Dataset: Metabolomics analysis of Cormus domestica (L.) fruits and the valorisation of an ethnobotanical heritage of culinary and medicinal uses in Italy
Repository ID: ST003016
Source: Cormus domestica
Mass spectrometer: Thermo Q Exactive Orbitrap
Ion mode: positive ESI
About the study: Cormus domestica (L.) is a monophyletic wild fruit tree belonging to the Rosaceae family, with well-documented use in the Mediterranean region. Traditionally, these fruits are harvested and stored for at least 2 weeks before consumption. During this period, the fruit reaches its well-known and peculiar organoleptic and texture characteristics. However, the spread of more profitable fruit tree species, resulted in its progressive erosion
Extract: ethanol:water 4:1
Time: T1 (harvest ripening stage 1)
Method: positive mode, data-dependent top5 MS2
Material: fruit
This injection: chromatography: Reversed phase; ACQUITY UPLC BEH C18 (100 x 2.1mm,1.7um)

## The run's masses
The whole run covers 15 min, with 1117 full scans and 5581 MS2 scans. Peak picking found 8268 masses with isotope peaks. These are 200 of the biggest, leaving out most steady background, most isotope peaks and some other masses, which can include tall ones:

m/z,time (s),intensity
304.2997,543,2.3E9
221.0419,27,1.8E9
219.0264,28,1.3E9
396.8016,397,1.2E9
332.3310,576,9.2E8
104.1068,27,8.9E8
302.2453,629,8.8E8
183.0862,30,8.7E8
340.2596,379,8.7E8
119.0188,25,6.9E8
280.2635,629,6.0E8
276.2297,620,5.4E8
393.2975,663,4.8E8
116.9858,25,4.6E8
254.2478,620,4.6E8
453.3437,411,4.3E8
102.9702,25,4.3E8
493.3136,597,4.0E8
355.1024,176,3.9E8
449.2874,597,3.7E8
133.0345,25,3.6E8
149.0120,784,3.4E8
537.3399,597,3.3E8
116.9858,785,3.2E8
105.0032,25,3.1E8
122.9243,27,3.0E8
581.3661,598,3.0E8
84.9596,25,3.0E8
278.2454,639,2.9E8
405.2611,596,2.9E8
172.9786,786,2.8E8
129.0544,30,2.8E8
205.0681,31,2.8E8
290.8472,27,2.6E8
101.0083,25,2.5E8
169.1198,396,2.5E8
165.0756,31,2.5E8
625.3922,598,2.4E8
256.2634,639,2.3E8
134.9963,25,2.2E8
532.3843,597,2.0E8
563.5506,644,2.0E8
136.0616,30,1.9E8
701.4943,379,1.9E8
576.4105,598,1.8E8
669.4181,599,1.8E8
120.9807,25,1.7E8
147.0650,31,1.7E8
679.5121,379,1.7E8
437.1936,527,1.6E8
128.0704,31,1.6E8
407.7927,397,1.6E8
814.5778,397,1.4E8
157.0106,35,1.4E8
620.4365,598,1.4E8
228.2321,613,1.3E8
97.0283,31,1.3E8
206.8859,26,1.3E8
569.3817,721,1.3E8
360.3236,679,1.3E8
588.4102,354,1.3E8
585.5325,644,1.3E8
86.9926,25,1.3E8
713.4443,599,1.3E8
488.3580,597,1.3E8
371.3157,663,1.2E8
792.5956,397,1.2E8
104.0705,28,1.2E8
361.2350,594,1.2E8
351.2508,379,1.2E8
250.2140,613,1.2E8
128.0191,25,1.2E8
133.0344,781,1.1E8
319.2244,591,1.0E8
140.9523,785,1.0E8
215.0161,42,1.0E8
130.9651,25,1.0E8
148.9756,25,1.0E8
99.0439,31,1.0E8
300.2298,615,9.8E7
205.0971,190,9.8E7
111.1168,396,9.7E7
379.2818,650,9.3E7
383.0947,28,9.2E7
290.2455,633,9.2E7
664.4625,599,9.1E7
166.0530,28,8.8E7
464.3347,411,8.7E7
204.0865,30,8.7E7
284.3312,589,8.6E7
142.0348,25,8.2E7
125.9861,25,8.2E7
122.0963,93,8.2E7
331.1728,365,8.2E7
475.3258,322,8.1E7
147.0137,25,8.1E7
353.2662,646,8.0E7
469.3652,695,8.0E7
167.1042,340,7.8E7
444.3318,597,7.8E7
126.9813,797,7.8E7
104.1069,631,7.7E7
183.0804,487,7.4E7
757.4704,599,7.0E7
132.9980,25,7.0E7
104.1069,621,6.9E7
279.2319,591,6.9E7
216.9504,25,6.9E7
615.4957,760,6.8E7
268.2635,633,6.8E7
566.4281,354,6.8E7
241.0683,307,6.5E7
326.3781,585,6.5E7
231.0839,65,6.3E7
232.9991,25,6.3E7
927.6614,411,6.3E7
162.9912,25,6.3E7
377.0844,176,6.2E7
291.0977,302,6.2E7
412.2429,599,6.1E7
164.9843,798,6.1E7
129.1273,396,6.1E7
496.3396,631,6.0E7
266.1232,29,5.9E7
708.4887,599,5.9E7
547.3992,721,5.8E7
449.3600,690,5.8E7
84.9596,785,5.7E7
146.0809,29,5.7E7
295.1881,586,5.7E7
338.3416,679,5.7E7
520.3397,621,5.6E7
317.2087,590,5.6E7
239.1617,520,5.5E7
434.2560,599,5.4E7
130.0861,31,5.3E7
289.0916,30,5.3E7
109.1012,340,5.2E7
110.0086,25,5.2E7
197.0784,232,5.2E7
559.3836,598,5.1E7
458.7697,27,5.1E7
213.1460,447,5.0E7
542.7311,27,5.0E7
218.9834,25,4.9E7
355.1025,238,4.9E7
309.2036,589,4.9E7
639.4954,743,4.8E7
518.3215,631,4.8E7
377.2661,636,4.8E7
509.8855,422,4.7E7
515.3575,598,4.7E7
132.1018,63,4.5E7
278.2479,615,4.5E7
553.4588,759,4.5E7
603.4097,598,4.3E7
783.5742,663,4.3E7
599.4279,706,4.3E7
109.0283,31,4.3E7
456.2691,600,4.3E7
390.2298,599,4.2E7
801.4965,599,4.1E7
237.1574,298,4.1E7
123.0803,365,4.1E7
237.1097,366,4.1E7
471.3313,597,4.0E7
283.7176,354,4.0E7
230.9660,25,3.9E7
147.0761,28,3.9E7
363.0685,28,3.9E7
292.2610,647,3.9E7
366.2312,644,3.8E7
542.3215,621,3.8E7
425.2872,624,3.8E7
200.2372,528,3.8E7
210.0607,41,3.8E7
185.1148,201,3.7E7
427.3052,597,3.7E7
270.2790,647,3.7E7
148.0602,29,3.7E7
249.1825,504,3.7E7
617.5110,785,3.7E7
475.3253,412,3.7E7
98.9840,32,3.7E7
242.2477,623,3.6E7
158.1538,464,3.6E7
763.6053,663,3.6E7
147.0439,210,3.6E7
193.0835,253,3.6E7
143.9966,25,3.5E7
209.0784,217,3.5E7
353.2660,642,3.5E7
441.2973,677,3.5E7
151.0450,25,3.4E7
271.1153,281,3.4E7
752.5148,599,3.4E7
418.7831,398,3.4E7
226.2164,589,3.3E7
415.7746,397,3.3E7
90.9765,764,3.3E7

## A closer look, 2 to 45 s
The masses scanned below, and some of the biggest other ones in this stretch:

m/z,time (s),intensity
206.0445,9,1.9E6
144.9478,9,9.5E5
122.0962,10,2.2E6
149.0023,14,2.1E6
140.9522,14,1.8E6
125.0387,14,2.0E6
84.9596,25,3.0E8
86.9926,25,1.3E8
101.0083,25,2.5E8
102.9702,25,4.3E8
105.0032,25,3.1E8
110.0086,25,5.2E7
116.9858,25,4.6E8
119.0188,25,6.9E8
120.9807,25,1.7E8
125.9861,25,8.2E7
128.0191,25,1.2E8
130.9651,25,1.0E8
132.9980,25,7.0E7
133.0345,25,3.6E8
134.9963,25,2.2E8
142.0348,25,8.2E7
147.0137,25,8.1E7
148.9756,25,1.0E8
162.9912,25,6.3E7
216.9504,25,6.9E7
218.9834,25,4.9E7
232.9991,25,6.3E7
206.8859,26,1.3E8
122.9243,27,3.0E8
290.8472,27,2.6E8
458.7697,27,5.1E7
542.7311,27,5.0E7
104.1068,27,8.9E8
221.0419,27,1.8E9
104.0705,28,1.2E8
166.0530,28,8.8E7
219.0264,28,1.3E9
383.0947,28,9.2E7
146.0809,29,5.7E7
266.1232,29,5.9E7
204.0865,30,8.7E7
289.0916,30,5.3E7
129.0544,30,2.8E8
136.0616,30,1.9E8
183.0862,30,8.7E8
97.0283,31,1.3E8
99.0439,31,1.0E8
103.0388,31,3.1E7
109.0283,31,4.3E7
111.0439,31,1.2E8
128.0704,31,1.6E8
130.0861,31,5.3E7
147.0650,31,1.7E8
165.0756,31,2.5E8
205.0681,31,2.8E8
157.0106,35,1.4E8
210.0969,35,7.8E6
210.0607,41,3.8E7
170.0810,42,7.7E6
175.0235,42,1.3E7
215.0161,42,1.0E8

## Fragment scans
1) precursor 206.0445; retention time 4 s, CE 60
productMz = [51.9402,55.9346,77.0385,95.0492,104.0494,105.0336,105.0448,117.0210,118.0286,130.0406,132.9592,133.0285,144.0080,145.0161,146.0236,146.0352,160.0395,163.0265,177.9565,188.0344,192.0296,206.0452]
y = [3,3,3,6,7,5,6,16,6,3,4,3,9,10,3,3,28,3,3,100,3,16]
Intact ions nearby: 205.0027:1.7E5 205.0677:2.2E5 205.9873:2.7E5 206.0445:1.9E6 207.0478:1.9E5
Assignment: Likely formula C10H7NO4 ([M+H]+, ion C10H8NO4+).

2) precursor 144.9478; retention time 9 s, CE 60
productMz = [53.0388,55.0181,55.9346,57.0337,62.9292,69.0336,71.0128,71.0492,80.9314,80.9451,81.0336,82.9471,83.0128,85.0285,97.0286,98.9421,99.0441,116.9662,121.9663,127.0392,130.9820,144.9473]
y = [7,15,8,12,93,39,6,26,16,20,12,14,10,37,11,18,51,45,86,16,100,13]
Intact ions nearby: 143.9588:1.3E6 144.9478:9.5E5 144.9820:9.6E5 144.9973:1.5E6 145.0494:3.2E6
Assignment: Likely inorganic or metal-containing ion. The spectrum may be mixed.

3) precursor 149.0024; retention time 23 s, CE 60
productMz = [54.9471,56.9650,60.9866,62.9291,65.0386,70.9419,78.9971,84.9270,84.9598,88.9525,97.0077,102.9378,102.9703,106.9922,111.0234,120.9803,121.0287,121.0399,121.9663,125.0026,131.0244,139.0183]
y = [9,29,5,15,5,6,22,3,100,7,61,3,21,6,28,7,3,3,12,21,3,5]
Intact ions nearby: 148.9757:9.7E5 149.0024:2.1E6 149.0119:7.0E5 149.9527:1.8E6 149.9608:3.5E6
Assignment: Reads as calcium adduct ion (CaC5H5N2O+). A better scan would help confirm this. The spectrum may be mixed.

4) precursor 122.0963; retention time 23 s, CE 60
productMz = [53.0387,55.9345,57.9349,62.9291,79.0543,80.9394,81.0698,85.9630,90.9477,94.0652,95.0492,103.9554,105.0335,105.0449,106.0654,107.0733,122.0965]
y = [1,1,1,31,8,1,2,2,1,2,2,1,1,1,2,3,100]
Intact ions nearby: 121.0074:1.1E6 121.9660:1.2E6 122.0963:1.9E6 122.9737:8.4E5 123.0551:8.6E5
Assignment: Likely formula C8H11N ([M+H]+, ion C8H12N+).

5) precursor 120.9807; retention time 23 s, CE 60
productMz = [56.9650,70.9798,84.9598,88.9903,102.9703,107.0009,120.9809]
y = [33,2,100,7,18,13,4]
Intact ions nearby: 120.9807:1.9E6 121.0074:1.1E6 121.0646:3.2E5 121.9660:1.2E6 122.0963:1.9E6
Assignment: Likely inorganic or metal-containing ion. The spectrum may be mixed.

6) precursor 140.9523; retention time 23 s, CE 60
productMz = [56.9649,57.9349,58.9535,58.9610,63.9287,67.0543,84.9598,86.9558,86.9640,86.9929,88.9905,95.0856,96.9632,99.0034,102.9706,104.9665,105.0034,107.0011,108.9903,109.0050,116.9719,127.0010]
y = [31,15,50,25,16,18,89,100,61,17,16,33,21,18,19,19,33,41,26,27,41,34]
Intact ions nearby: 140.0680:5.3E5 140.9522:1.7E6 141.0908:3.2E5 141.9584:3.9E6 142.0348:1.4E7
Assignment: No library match. No confident formula. Precursor loses CO2 to 96.9632.

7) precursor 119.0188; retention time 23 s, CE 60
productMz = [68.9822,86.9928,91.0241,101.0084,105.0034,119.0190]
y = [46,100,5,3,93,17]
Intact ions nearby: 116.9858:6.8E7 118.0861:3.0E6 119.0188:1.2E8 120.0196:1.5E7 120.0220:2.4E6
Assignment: Reads as magnesium adduct ion (MgC2H7O4+).

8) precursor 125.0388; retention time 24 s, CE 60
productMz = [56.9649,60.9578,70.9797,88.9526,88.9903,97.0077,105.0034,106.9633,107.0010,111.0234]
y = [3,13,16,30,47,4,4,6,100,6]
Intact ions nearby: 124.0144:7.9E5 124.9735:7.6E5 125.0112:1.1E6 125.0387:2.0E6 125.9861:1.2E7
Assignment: Reads as aluminium adduct ion (AlC2H10O4+). A better scan would help confirm this. The spectrum may be mixed.

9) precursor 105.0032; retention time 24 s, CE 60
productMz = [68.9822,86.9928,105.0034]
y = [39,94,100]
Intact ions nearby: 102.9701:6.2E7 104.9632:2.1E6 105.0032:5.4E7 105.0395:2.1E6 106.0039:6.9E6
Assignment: Reads as magnesium adduct ion (MgCH5O4+).

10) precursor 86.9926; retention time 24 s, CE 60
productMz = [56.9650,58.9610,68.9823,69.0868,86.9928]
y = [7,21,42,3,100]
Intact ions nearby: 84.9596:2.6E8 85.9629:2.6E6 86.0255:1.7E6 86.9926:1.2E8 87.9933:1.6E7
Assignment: Likely inorganic or metal-containing ion.

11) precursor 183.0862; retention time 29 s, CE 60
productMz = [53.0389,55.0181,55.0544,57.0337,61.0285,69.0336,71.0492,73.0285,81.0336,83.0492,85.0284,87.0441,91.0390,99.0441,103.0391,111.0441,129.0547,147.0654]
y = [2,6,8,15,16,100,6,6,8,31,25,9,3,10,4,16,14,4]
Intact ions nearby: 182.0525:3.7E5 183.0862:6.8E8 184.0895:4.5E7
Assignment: Formula C6H14O6, ion [M+H]+. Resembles Mannitol (C(O)(CO)C(O)C(O)C(O)CO) but not peak for peak; possibly an isomer. (Organooxygen compounds)

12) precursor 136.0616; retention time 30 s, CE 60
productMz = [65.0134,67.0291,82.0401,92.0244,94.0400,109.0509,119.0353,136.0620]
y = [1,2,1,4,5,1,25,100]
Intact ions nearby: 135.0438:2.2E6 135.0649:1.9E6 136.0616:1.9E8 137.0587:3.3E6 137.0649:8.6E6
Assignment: Composition C5H6N5+; not identified further. Likely class: Imidazopyrimidines.

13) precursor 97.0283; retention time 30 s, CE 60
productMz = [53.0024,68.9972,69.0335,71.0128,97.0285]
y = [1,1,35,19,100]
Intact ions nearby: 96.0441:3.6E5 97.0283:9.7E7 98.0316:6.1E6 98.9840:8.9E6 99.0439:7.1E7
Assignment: Composition C5H5O2+; not identified further.

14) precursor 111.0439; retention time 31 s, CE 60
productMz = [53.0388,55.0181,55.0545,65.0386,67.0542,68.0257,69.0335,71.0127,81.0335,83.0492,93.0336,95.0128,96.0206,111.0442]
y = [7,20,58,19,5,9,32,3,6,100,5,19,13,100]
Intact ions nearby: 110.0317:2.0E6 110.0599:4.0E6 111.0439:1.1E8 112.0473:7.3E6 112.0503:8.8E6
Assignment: Elutes with scan 11, which has this ion among its fragments, so it may be a piece formed before the scan. Going by this scan only: Composition C6H7O2+; not identified further.

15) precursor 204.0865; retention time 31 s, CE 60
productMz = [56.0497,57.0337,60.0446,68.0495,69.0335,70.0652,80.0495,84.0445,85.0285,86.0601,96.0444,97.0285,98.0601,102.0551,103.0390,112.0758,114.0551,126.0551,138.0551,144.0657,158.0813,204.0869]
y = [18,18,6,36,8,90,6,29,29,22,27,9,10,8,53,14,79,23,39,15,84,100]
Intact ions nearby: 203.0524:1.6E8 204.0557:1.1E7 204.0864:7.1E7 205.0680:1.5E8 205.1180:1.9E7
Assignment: Composition C8H14NO5+; not identified further.
Chance of each structure for C8H13NO5 [M+H]+: 1-(3-carboxy-3-hydroxypropyl)azetidine-2-carboxylic acid, O=C(O)C(O)CCN1CCC1C(=O)O 36%; not listed 64%

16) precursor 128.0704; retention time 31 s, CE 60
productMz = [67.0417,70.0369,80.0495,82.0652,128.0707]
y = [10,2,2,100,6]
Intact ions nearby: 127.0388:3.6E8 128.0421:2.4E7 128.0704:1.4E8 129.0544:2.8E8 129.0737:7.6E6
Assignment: Composition C6H10NO2+; not identified further.
Chance of each structure: O=C(O)C1=NCCCC1 as [M+H]+ 30%; Isoguvacine, O=C(O)C1=CCNCC1 as [M+H]+ 7%; O=C(O)C1CCC(O)CN1 as [M+H-H2O]+ 4%; 4-Methylene-proline, C=C1CNC(C(=O)O)C1 as [M+H]+ 4%; not listed 55%

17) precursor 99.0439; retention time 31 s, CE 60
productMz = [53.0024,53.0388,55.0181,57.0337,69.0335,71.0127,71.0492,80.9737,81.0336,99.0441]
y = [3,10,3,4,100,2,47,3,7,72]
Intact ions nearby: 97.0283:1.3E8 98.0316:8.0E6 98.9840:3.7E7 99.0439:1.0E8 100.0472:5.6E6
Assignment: Comes out with scan 11, which has this ion among its fragments, so it may be a piece formed before the scan. From this scan alone: Composition C5H7O2+; not identified further.

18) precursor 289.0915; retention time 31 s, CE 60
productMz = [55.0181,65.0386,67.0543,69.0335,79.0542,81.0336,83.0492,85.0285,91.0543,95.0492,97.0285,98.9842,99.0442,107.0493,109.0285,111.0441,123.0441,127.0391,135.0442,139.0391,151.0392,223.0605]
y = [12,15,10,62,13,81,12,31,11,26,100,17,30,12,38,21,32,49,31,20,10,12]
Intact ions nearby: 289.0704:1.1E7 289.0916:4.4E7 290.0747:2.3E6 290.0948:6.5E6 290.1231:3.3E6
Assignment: Composition C12H17O8+; not identified further.

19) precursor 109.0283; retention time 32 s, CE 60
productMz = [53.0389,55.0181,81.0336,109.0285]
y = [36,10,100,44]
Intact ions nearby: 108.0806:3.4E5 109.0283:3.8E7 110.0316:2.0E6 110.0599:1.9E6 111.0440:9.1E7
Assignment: Comes out with scan 18, which has this ion among its fragments, so it may be a piece formed before the scan. Going by this scan only: Composition C6H5O2+; not identified further.

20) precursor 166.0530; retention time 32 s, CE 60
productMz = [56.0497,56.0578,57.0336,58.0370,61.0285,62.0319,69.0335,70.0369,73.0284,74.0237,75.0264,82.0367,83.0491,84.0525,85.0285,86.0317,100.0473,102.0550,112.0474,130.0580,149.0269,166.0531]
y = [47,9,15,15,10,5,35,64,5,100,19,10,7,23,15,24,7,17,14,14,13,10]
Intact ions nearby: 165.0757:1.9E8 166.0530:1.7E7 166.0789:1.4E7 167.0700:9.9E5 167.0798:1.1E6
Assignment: [M+H]+ of C5H11NO3S, probably Methionine sulfoxide, C[S+]([O-])CCC(N)C(=O)O. Likely class: Carboxylic acids and derivatives.
Chance of each structure for C5H11NO3S [M+H]+: Methionine sulfoxide, C[S+]([O-])CCC(N)C(=O)O 86%; not listed 14%

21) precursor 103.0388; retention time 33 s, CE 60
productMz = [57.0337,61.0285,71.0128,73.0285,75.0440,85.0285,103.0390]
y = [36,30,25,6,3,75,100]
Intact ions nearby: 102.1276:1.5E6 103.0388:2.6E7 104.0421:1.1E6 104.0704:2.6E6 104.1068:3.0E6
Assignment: Elutes with scan 15, which has this ion among its fragments, so it may be a piece formed before the scan. From this scan alone: Composition C4H7O3+; not identified further.

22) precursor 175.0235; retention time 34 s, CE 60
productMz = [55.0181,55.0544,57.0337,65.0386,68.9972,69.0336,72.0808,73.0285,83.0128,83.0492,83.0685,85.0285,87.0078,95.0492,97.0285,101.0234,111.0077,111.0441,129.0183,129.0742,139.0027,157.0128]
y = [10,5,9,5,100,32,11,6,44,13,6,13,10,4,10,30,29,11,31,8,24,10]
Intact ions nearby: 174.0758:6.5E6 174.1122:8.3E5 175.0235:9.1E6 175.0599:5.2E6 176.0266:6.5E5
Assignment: Likely formula C6H6O6 ([M+H]+, ion C6H7O6+).
Chance of each structure: 3,4-dihydroxyhexa-2,4-dienedioic acid, O=C(O)C=C(O)C(O)=CC(=O)O as [M+H]+ 7%; Citric acid, O=C(O)CC(O)(CC(=O)O)C(=O)O as [M+H-H2O]+ 6%; Aconitic acid, O=C(O)C=C(CC(=O)O)C(=O)O as [M+H]+ 3%; not listed 84%

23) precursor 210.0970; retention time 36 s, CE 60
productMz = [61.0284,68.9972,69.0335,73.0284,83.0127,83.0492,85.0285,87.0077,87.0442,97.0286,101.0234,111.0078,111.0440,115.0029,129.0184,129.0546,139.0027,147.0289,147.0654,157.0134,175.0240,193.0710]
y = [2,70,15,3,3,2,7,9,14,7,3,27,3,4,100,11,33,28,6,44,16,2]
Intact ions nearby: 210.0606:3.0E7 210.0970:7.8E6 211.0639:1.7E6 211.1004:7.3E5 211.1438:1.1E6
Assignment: Likely formula C7H12O6 ([M+NH4]+, ion C7H16NO6+). A better scan would help confirm this. The spectrum may be mixed.

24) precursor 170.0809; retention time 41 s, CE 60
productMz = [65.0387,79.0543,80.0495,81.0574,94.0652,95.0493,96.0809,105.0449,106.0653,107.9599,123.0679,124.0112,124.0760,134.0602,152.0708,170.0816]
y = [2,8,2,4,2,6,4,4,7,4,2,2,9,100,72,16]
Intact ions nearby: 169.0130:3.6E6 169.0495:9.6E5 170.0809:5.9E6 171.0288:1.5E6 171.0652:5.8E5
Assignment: Level 2: pyridoxine | C8H11NO3 | [M+H]+ | Cc1ncc(CO)c(CO)c1O. (Organoheterocyclic compounds > Pyridines and derivatives)

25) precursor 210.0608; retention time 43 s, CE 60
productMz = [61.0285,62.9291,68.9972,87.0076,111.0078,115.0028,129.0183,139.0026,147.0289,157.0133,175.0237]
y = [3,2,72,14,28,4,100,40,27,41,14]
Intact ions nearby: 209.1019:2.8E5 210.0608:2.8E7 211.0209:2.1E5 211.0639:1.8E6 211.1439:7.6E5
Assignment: Neutral formula C6H8O7 ([M+NH4]+); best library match Citric acid, SMILES O=C(O)CC(O)(CC(=O)O)C(=O)O. No standard was run, so an isomer is possible. (Organic acids and derivatives / Carboxylic acids and derivatives)

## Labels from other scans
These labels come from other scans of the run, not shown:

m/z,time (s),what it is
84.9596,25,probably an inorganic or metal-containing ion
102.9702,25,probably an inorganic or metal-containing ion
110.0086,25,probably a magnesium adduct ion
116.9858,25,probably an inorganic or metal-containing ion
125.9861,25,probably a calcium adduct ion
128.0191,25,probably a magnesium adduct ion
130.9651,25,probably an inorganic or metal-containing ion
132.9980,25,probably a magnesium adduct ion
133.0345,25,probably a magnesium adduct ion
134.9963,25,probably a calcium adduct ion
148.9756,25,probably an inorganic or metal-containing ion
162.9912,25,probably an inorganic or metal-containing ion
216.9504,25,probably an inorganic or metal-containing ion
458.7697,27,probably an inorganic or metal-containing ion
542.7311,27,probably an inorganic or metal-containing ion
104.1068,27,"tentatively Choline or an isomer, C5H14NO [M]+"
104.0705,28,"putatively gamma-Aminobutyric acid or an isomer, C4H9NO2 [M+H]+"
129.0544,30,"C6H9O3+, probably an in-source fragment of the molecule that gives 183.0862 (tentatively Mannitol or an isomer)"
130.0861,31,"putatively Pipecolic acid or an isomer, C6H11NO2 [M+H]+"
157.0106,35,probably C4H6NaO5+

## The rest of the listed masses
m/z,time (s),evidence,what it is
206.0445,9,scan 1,probably C10H7NO4 [M+H]+
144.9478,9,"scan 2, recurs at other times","probably an inorganic or metal-containing ion (perhaps background, or a peak's tail)"
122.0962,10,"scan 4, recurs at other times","probably C8H11N [M+H]+ (perhaps background, or a peak's tail)"
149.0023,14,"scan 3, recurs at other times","probably a calcium adduct ion (perhaps background, or a peak's tail)"
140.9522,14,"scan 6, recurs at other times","unknown (perhaps background, or a peak's tail)"
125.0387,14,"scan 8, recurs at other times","probably an aluminium adduct ion (perhaps background, or a peak's tail)"
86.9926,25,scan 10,probably an inorganic or metal-containing ion
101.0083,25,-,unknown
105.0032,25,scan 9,probably a magnesium adduct ion
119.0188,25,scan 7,probably a magnesium adduct ion
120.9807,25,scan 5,probably an inorganic or metal-containing ion
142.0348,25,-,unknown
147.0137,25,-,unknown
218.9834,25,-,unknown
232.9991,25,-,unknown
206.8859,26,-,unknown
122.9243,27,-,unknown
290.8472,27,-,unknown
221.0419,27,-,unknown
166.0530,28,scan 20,"likely Methionine sulfoxide, C5H11NO3S [M+H]+"
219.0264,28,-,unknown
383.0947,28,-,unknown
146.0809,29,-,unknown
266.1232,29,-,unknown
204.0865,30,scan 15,C8H14NO5+
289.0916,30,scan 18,C12H17O8+
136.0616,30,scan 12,C5H6N5+
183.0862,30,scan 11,"tentatively Mannitol or an isomer, C6H14O6 [M+H]+"
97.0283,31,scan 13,C5H5O2+
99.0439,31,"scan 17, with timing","C5H7O2+, probably an in-source fragment of the molecule that gives 183.0862 (tentatively Mannitol or an isomer)"
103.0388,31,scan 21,C4H7O3+
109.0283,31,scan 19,C6H5O2+
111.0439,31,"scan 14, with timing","C6H7O2+, probably an in-source fragment of the molecule that gives 183.0862 (tentatively Mannitol or an isomer)"
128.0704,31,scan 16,C6H10NO2+
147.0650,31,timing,probably [M+H-2H2O]+ of the molecule that gives 183.0862 (tentatively Mannitol or an isomer)
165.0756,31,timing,probably [M+H-H2O]+ of the molecule that gives 183.0862 (tentatively Mannitol or an isomer)
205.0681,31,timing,probably [M+Na]+ of the molecule that gives 183.0862 (tentatively Mannitol or an isomer)
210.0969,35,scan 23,probably C7H12O6 [M+NH4]+ (the spectrum may be mixed)
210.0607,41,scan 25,"putatively Citric acid, C6H8O7 [M+NH4]+"
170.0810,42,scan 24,"putatively pyridoxine, C8H11NO3 [M+H]+"
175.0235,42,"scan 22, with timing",probably [M+H-H2O]+ of the molecule that gives 210.0607 (putatively Citric acid)
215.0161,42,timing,probably [M+Na]+ of the molecule that gives 210.0607 (putatively Citric acid)

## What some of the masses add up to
- At 30 s, 7 masses probably come from one molecule, tentatively Mannitol or an isomer (C6H14O6): 183.0862 [M+H]+, 205.0681 [M+Na]+, 165.0756 [M+H-H2O]+, 147.0650 [M+H-2H2O]+, 99.0439 fragment, 111.0439 fragment and 129.0544 fragment.
- At 41 s, 3 masses probably come from one molecule, putatively Citric acid (C6H8O7): 210.0607 [M+NH4]+, 215.0161 [M+Na]+ and 175.0235 [M+H-H2O]+.